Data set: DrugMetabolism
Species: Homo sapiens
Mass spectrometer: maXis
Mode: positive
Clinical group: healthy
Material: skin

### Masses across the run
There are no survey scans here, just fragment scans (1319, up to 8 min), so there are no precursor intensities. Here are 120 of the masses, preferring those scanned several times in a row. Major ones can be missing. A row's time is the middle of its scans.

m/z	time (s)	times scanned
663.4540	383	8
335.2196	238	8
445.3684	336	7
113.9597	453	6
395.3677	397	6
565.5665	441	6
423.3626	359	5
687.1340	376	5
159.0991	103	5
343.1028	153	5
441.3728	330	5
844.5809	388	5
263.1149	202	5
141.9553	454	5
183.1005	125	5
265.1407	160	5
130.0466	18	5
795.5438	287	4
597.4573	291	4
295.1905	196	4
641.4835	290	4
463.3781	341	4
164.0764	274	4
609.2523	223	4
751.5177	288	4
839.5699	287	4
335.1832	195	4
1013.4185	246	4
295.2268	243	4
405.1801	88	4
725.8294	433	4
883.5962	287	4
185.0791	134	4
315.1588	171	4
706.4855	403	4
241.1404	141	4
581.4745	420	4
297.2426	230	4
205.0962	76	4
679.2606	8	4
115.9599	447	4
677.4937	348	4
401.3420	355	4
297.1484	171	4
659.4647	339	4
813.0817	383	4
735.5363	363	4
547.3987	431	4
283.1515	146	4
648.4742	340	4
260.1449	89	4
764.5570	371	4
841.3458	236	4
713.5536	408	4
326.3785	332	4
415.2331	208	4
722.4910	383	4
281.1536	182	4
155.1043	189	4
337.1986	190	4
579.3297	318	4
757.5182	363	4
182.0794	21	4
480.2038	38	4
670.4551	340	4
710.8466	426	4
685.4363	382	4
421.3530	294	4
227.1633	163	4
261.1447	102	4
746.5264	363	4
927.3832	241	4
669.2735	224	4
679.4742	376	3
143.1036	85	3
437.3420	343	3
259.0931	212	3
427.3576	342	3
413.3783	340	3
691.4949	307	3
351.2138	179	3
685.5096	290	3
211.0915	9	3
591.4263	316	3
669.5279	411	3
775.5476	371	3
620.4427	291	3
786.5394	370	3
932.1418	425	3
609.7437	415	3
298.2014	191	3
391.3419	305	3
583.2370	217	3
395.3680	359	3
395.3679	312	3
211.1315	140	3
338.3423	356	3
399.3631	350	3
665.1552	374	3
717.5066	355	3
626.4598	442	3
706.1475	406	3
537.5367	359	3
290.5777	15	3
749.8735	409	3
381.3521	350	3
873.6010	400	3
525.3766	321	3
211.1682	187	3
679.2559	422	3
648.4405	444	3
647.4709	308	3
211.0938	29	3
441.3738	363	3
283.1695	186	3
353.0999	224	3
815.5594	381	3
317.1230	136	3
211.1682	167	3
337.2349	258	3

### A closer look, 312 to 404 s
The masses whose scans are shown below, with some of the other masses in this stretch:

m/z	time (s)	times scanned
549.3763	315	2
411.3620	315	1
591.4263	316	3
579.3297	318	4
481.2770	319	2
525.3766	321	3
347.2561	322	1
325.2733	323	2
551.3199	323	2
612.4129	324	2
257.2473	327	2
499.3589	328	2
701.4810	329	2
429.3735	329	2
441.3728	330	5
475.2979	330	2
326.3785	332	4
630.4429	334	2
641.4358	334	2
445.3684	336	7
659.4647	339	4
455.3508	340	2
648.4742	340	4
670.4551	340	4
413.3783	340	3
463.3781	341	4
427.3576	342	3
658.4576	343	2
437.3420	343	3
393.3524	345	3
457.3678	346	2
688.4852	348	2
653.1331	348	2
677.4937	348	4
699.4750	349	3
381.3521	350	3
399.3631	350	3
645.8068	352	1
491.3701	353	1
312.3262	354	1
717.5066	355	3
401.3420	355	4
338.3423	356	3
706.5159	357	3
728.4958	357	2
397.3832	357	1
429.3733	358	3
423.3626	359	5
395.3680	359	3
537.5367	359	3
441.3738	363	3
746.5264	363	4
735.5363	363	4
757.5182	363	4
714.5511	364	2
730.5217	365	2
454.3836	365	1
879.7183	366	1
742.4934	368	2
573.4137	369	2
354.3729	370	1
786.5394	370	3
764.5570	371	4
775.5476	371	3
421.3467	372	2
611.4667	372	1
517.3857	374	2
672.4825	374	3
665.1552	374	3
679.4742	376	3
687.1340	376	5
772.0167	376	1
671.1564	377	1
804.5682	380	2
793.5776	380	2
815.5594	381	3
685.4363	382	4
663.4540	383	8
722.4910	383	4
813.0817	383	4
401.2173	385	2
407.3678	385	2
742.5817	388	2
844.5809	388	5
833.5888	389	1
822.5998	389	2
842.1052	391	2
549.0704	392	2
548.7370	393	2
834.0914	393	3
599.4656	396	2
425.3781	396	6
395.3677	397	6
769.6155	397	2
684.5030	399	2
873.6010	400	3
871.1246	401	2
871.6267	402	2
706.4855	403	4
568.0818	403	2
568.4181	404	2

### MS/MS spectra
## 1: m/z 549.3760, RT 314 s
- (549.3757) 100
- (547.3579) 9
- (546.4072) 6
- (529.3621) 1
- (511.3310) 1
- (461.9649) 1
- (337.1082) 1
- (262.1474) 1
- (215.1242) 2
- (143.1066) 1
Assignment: Ion formula probably C32H53O7+. A better scan would help confirm this.

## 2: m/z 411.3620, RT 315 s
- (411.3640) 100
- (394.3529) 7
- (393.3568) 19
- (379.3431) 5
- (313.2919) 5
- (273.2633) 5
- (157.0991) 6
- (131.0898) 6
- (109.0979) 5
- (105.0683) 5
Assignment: Ion formula probably C29H47O+. A better scan would help confirm this.

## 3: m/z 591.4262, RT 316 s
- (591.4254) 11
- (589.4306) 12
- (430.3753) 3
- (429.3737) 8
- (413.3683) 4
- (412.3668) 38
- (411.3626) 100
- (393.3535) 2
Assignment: C35H59O7+; most likely C35H58O7 as [M+H]+. No structure assigned. (p = 0.95).
Peak formulas, by exact mass: 411.3626 = C29H47O+; 429.3737 = C29H49O2+; 591.4254 = precursor
Candidates for C35H58O7 [M+H]+, with the chance of each: CCC(CCC(C)C1CCC2C3C(=O)C=C4CC(OC5OC(CO)C(O)C(O)C5O)CCC4(C)C3CCC12C)C(C)C, p=47%; not listed, p=53%

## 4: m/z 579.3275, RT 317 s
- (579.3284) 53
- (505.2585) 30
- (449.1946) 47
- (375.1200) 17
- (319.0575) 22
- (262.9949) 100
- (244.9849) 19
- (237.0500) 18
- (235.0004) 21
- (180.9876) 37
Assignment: Ion formula probably C28H52O10P+. (p = 0.67).
Peak formulas, by exact mass: 180.9876 = C4H6O6P+; 237.0500 = C8H14O6P+; 244.9849 = C8H6O7P+; 449.1946 = C20H34O9P+; 505.2585 = C24H42O9P+ (C4H10O lost); 579.3284 = precursor

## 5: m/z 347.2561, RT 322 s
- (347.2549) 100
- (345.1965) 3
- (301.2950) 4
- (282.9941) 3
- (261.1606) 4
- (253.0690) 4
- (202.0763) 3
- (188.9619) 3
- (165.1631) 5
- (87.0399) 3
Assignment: Ion formula probably C20H36NaO3+. This ion alone may not settle the call.

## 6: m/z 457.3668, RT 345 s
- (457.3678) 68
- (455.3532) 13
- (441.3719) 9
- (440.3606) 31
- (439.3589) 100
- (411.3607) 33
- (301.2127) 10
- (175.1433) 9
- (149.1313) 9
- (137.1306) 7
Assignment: Composition C30H49O3+; not identified further. (p = 0.99).
Peak formulas, by exact mass: 137.1306 = C10H17+; 149.1313 = C11H17+; 301.2127 = C20H29O2+; 411.3607 = C29H47O+ (CH2O2 lost); 439.3589 = C30H47O2+ (H2O lost); 457.3678 = precursor

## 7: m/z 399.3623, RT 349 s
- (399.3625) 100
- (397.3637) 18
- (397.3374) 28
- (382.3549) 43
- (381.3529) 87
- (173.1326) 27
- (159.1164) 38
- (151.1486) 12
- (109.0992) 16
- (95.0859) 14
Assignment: Composition C28H47O+; not identified further. (p = 0.98). Class: Steroids and steroid derivatives.
Peak formulas, by exact mass: 95.0859 = C7H11+; 109.0992 = C8H13+; 151.1486 = C11H19+; 159.1164 = C12H15+; 173.1326 = C13H17+; 381.3529 = C28H45+ (H2O lost); 399.3625 = precursor

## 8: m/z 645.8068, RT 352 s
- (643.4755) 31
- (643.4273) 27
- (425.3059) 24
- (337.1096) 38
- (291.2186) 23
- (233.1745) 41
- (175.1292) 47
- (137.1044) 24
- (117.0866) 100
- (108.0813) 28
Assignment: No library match. Formula: undetermined. By mass alone: 108.0813 C7H10N+.

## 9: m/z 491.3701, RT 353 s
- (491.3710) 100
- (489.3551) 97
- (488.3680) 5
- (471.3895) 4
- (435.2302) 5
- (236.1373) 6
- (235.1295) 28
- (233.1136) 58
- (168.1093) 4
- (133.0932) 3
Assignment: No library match. Formula: undetermined.

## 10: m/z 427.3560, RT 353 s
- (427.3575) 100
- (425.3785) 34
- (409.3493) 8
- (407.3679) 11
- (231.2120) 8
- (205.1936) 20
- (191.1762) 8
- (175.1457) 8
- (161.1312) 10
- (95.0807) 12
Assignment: C29H47O2+; most likely C29H46O2 as [M+H]+. No structure assigned.

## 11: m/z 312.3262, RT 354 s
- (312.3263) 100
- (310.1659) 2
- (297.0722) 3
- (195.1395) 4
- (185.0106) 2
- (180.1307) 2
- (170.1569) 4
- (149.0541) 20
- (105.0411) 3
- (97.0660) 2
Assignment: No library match. Formula: undetermined. By mass alone: 97.0660 C6H9O+.

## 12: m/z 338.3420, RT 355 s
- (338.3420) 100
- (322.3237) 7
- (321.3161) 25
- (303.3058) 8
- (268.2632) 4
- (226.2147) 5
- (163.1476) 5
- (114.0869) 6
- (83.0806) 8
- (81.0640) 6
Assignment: Likely the lipid FA 22:1 amide (C22H43NO, [M+H]+). (p = 0.89).
Peak formulas, by exact mass: 163.1476 = C12H19+; 226.2147 = C14H28NO+; 268.2632 = C17H34NO+ (C5H10 lost); 303.3058 = C22H39+ (H2O + NH3 lost); 321.3161 = C22H41O+ (NH3 lost); 338.3420 = precursor

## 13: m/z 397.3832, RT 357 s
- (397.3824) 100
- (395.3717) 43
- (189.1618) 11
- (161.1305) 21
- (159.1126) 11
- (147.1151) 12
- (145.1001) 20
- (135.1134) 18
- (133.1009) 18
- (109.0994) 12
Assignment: Ion formula probably C29H49+.

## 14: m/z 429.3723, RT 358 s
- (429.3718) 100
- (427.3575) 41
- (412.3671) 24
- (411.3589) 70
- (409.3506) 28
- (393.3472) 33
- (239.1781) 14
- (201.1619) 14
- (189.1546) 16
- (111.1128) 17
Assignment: Composition C29H49O2+; not identified further.

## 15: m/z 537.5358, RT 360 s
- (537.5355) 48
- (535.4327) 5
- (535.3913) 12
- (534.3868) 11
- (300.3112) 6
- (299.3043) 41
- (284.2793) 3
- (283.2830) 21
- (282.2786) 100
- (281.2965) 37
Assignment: Tentatively N-[2-(hexadecanoylamino)ethyl]hexadecanamide, CCCCCCCCCCCCCCCC(=O)NCCNC(=O)CCCCCCCCCCCCCCC or a related isomer (C34H68N2O2, [M+H]+). (p = 0.64). Class: Fatty Acyls.
Peak formulas, by exact mass: 281.2965 = C18H37N2+; 282.2786 = C18H36NO+; 299.3043 = C18H39N2O+; 537.5355 = precursor

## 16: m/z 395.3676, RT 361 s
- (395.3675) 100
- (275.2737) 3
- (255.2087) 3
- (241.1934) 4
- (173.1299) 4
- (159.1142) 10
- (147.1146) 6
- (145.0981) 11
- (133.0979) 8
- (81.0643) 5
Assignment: Ion formula probably C29H47+.

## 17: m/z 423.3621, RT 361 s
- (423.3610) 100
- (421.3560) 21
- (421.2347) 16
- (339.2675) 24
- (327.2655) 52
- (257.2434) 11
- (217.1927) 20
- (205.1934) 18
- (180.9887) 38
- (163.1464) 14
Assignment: Ion formula probably C30H47O+.

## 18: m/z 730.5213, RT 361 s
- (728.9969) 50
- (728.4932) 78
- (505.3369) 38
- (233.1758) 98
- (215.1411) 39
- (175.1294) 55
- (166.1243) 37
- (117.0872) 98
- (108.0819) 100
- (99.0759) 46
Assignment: Ion formula probably C41H74NNaO6P+. This ion alone may not settle the call.

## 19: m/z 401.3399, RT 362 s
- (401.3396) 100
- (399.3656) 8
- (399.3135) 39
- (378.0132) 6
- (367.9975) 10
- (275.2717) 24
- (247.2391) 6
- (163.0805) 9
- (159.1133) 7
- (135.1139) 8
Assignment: Composition C27H45O2+; not identified further. A better scan would help confirm this.

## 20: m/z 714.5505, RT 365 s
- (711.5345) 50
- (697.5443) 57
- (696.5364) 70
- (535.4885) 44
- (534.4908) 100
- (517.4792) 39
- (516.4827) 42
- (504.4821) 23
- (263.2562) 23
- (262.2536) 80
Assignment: Likely the lipid HexCer 34:2;O3 (C40H75NO9, [M+H]+). (p = 0.75).
Peak formulas, by exact mass: 262.2536 = C18H32N+; 534.4908 = C34H64NO3+; 535.4885 = C38H63O+; 696.5364 = C40H74NO8+ (H2O lost)

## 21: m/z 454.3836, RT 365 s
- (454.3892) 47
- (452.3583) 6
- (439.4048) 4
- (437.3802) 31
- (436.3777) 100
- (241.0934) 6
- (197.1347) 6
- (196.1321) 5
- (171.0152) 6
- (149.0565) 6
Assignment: Ion formula probably C27H52NO4+. A better scan would help confirm this. (p = 0.79).
Peak formulas, by exact mass: 196.1321 = C11H18NO2+; 436.3777 = C27H50NO3+ (H2O lost); 454.3892 = precursor

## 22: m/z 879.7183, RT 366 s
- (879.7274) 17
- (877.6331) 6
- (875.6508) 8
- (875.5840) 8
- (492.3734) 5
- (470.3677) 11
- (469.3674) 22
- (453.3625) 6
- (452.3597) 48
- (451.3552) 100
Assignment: Ion formula probably C58H96NaO4+. (p = 0.88) Class: Steroids and steroid derivatives.

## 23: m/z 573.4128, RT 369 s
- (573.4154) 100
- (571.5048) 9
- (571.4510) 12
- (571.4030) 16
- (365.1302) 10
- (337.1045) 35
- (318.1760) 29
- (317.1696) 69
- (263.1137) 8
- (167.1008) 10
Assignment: Ion formula probably C33H58NaO6+. A better scan would help confirm this.

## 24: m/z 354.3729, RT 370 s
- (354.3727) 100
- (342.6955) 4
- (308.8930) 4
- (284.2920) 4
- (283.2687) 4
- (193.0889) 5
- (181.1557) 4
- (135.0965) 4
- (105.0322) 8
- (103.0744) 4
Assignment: Ion formula probably C23H48NO+. A better scan would help confirm this.

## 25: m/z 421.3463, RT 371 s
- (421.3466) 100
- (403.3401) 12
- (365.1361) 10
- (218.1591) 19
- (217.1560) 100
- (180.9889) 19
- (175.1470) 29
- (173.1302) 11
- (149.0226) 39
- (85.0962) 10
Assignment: Ion formula probably C30H45O+. A better scan would help confirm this. (p = 0.80).
Peak formulas, by exact mass: 173.1302 = C13H17+; 175.1470 = C13H19+; 217.1560 = C15H21O+; 421.3466 = precursor
Candidates for C30H46O2 [M+H-H2O]+, with the chance of each: CC(C)C1C(O)CC2(C)CCC3(C)C(=CCC4C5(C)C=CC(=O)C(C)(C)C5CCC43C)C12, p=10%; not listed, p=90%

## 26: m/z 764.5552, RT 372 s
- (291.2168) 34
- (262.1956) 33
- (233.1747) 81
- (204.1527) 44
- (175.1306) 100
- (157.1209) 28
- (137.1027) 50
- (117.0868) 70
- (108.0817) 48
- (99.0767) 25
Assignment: Tentatively the lipid HexCer 36:2;O3 (C42H79NO9, [M+Na]+). This ion alone may not settle the call. (p = 0.66).
Peak formulas, by exact mass: 108.0817 = C7H10N+; 157.1209 = C9H17O2+; 175.1306 = C9H19O3+; 233.1747 = C12H25O4+; 291.2168 = C15H31O5+

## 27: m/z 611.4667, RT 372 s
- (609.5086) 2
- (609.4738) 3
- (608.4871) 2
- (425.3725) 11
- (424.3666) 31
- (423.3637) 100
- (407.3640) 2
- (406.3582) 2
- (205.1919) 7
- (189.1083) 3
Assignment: C39H63O5+; most likely C39H62O5 as [M+H]+. No structure assigned. (p = 0.88). Class: Prenol lipids.
Peak formulas, by exact mass: 205.1919 = C15H25+; 423.3637 = C30H47O+

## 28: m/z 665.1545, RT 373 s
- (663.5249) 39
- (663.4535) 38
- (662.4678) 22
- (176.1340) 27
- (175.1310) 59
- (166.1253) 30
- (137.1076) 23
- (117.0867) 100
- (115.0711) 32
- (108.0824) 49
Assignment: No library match. Candidate ion formulas, none certain: C26H29BrF3N10O3+ 0.09. By mass alone: 137.1076 C8H13N2+.

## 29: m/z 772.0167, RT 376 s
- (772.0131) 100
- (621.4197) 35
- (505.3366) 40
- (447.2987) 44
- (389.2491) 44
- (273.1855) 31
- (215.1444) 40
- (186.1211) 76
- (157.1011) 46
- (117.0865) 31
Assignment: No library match. Formula: undetermined. By mass alone: 157.1011 C12H13+.

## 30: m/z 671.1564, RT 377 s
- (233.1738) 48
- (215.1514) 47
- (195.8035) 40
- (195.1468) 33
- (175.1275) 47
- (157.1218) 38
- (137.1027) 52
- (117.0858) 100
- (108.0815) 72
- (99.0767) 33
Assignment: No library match. Formula: undetermined. By mass alone: 108.0815 C7H10N+.

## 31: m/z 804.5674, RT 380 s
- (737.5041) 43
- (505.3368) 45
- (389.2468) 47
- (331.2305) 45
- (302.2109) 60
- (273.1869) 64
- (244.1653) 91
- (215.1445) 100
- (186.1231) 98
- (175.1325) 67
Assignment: Ion formula probably C45H79N3O7P+. This ion alone may not settle the call. (p = 0.53).
Peak formulas, by exact mass: 175.1325 = C9H19O3+; 186.1231 = C8H16N3O2+; 244.1653 = C11H22N3O3+; 302.2109 = C19H28NO2+; 737.5041 = C44H70N2O5P+

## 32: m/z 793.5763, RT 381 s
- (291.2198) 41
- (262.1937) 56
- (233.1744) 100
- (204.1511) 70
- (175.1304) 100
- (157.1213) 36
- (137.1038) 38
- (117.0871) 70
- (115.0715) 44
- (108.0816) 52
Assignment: Ion formula probably C46H82O8P+. This ion alone may not settle the call. (p = 0.51).
Peak formulas, by exact mass: 157.1213 = C9H17O2+; 175.1304 = C9H19O3+; 233.1744 = C12H25O4+

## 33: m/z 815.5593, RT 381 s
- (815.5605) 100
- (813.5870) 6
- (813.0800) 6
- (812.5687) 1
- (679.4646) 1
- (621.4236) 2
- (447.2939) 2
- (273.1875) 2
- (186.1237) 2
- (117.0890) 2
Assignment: Ion formula probably C46H81NaO8P+. This ion alone may not settle the call.

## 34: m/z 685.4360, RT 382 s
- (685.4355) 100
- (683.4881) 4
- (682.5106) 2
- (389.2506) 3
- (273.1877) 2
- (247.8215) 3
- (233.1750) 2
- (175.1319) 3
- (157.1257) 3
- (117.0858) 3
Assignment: Composition C42H63NaO4P+; not identified further. This ion alone may not settle the call.

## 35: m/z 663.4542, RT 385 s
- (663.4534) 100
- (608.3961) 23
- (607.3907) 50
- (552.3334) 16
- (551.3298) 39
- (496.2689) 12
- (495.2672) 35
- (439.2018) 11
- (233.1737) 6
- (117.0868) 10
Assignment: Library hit: Tris(2,4-di-tert-butylphenyl)phosphate; C42H63O4P; [M+H]+; CC(C)(C)c1ccc(OP(=O)(Oc2ccc(C(C)(C)C)cc2C(C)(C)C)Oc2ccc(C(C)(C)C)cc2C(C)(C)C)c(C(C)(C)C)c1. Class: Organic acids and derivatives / Organic phosphoric acids and derivatives.
Peak formulas, by exact mass: 439.2018 = C26H32O4P+; 495.2672 = C30H40O4P+; 551.3298 = C34H48O4P+; 607.3907 = C38H56O4P+ (C4H8 lost); 663.4534 = precursor

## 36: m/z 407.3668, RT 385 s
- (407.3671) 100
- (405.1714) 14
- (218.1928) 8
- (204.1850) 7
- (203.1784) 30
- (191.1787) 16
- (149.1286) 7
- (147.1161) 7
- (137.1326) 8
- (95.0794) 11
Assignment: Composition C30H47+; not identified further. A better scan would help confirm this.

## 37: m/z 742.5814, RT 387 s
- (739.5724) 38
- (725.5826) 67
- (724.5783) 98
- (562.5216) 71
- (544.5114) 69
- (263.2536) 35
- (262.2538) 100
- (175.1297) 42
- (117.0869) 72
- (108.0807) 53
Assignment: C42H80NO9+; most likely C42H79NO9 as [M+H]+. No structure assigned.

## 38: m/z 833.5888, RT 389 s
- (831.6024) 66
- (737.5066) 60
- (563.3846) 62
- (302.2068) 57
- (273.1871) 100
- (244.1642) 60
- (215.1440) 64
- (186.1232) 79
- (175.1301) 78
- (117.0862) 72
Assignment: Ion formula probably C48H83NO8P+. The selected precursor is its M+1 isotope peak.

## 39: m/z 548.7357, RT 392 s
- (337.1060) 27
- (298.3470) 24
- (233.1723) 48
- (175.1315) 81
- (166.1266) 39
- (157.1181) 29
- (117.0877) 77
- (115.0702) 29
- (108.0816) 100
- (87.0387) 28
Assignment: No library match. Formula: undetermined. By mass alone: 108.0816 C7H10N+.

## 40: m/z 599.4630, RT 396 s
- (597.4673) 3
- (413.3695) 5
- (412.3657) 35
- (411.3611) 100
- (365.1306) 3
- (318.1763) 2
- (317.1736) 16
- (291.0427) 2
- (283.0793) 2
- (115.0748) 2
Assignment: C38H63O5+; most likely C38H62O5 as [M+H]+. No structure assigned. (p = 0.72).
Peak formulas, by exact mass: 317.1736 = C19H25O4+; 411.3611 = C29H47O+
Candidates for C38H62O5 [M+H]+, with the chance of each: CCC(CCC(C)C1CCC2C3C(=O)C=C4CC(OC(=O)CCCCCCCC(=O)O)CCC4(C)C3CCC12C)C(C)C (in silico), p=15%; not listed, p=85%

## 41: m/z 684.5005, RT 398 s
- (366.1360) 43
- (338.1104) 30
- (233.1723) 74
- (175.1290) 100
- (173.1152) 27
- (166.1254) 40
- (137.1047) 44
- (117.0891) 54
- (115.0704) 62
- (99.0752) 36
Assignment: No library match. Formula: undetermined.

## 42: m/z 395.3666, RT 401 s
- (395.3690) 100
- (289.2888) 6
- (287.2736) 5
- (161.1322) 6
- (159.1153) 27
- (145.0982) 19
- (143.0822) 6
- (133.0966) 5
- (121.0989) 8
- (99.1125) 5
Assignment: Ion formula probably C29H47+.

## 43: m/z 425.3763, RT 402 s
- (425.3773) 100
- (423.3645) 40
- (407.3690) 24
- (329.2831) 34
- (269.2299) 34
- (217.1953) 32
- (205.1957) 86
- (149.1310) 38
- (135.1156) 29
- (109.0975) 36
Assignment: Composition C30H49O+; not identified further.

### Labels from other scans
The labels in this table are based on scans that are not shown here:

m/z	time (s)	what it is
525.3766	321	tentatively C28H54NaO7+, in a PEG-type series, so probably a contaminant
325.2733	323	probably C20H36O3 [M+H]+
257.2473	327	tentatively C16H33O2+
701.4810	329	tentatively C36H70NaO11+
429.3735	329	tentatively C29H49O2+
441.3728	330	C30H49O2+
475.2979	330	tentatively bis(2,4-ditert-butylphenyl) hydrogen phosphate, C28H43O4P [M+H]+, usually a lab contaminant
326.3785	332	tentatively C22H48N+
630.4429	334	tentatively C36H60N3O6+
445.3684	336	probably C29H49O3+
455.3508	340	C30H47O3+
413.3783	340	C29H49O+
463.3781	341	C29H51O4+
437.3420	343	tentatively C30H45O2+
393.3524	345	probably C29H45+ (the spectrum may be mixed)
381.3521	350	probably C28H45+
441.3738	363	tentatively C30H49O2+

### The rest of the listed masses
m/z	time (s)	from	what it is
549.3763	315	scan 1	tentatively C32H53O7+
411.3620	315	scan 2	tentatively C29H47O+
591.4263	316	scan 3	probably C35H58O7 [M+H]+
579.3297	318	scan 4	tentatively C28H52O10P+
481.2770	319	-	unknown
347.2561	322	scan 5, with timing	probably [M+Na]+ of the molecule that gives 325.2733 (C20H36O3)
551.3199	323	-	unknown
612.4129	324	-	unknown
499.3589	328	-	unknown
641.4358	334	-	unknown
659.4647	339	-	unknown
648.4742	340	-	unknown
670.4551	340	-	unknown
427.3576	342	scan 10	probably C29H46O2 [M+H]+
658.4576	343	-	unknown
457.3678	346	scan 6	C30H49O3+
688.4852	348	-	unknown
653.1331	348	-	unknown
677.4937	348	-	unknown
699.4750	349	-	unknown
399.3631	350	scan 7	C28H47O+
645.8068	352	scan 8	unknown
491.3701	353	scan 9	unknown
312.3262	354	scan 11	unknown
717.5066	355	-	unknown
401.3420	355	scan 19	probably C27H45O2+
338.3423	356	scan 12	likely FA 22:1 amide, C22H43NO [M+H]+, usually a lab contaminant
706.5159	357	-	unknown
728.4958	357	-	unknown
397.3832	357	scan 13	tentatively C29H49+
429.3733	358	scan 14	probably C29H49O2+
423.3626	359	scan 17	tentatively C30H47O+
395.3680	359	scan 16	tentatively C29H47+
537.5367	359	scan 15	tentatively N-[2-(hexadecanoylamino)ethyl]hexadecanamide or an isomer, C34H68N2O2 [M+H]+, usually a lab contaminant
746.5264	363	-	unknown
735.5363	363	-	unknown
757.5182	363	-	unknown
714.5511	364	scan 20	likely HexCer 34:2;O3, C40H75NO9 [M+H]+
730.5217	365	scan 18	tentatively C41H74NNaO6P+
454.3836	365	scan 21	tentatively C27H52NO4+
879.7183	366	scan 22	tentatively C58H96NaO4+
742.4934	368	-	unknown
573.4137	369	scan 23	tentatively C33H58NaO6+
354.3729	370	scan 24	tentatively C23H48NO+
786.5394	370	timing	probably [M+2Na-H]+ of the molecule that gives 764.5570 (tentatively HexCer 36:2;O3)
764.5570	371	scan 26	tentatively HexCer 36:2;O3, C42H79NO9 [M+Na]+
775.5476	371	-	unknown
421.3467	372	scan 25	tentatively C30H45O+
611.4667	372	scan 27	probably C39H62O5 [M+H]+
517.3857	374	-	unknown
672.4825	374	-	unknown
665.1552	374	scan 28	unknown
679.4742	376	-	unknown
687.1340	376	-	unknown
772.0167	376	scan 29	unknown
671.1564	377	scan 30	unknown
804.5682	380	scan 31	tentatively C45H79N3O7P+
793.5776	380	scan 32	tentatively C46H82O8P+
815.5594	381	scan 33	tentatively C46H81NaO8P+
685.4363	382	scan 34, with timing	probably [M+Na]+ of the molecule that gives 663.4540 (putatively Tris(2,4-di-tert-butylphenyl)phosphate), usually a lab contaminant
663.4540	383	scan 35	putatively Tris(2,4-di-tert-butylphenyl)phosphate, C42H63O4P [M+H]+, usually a lab contaminant
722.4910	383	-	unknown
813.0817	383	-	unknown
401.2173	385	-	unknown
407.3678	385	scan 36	probably C30H47+
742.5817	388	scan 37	probably C42H79NO9 [M+H]+
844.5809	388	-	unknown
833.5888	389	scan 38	perhaps an isotope peak of C48H83NO8P+
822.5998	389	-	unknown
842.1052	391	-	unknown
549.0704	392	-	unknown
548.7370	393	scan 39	unknown
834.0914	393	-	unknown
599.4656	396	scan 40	probably C38H62O5 [M+H]+
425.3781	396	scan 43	probably C30H49O+
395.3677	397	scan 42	tentatively C29H47+
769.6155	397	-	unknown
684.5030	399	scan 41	unknown
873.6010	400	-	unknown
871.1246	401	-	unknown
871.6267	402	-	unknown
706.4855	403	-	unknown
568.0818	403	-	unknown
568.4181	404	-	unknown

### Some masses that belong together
- At 323 s, 2 masses probably come from one molecule, C20H36O3: 325.2733 [M+H]+ and 347.2561 [M+Na]+.
- At 371 s, 2 masses probably come from one molecule, tentatively HexCer 36:2;O3 (C42H79NO9): 764.5570 [M+Na]+ and 786.5394 [M+2Na-H]+.
- At 383 s, 2 masses probably come from one molecule, putatively Tris(2,4-di-tert-butylphenyl)phosphate (C42H63O4P), usually a lab contaminant: 663.4540 [M+H]+ and 685.4363 [M+Na]+.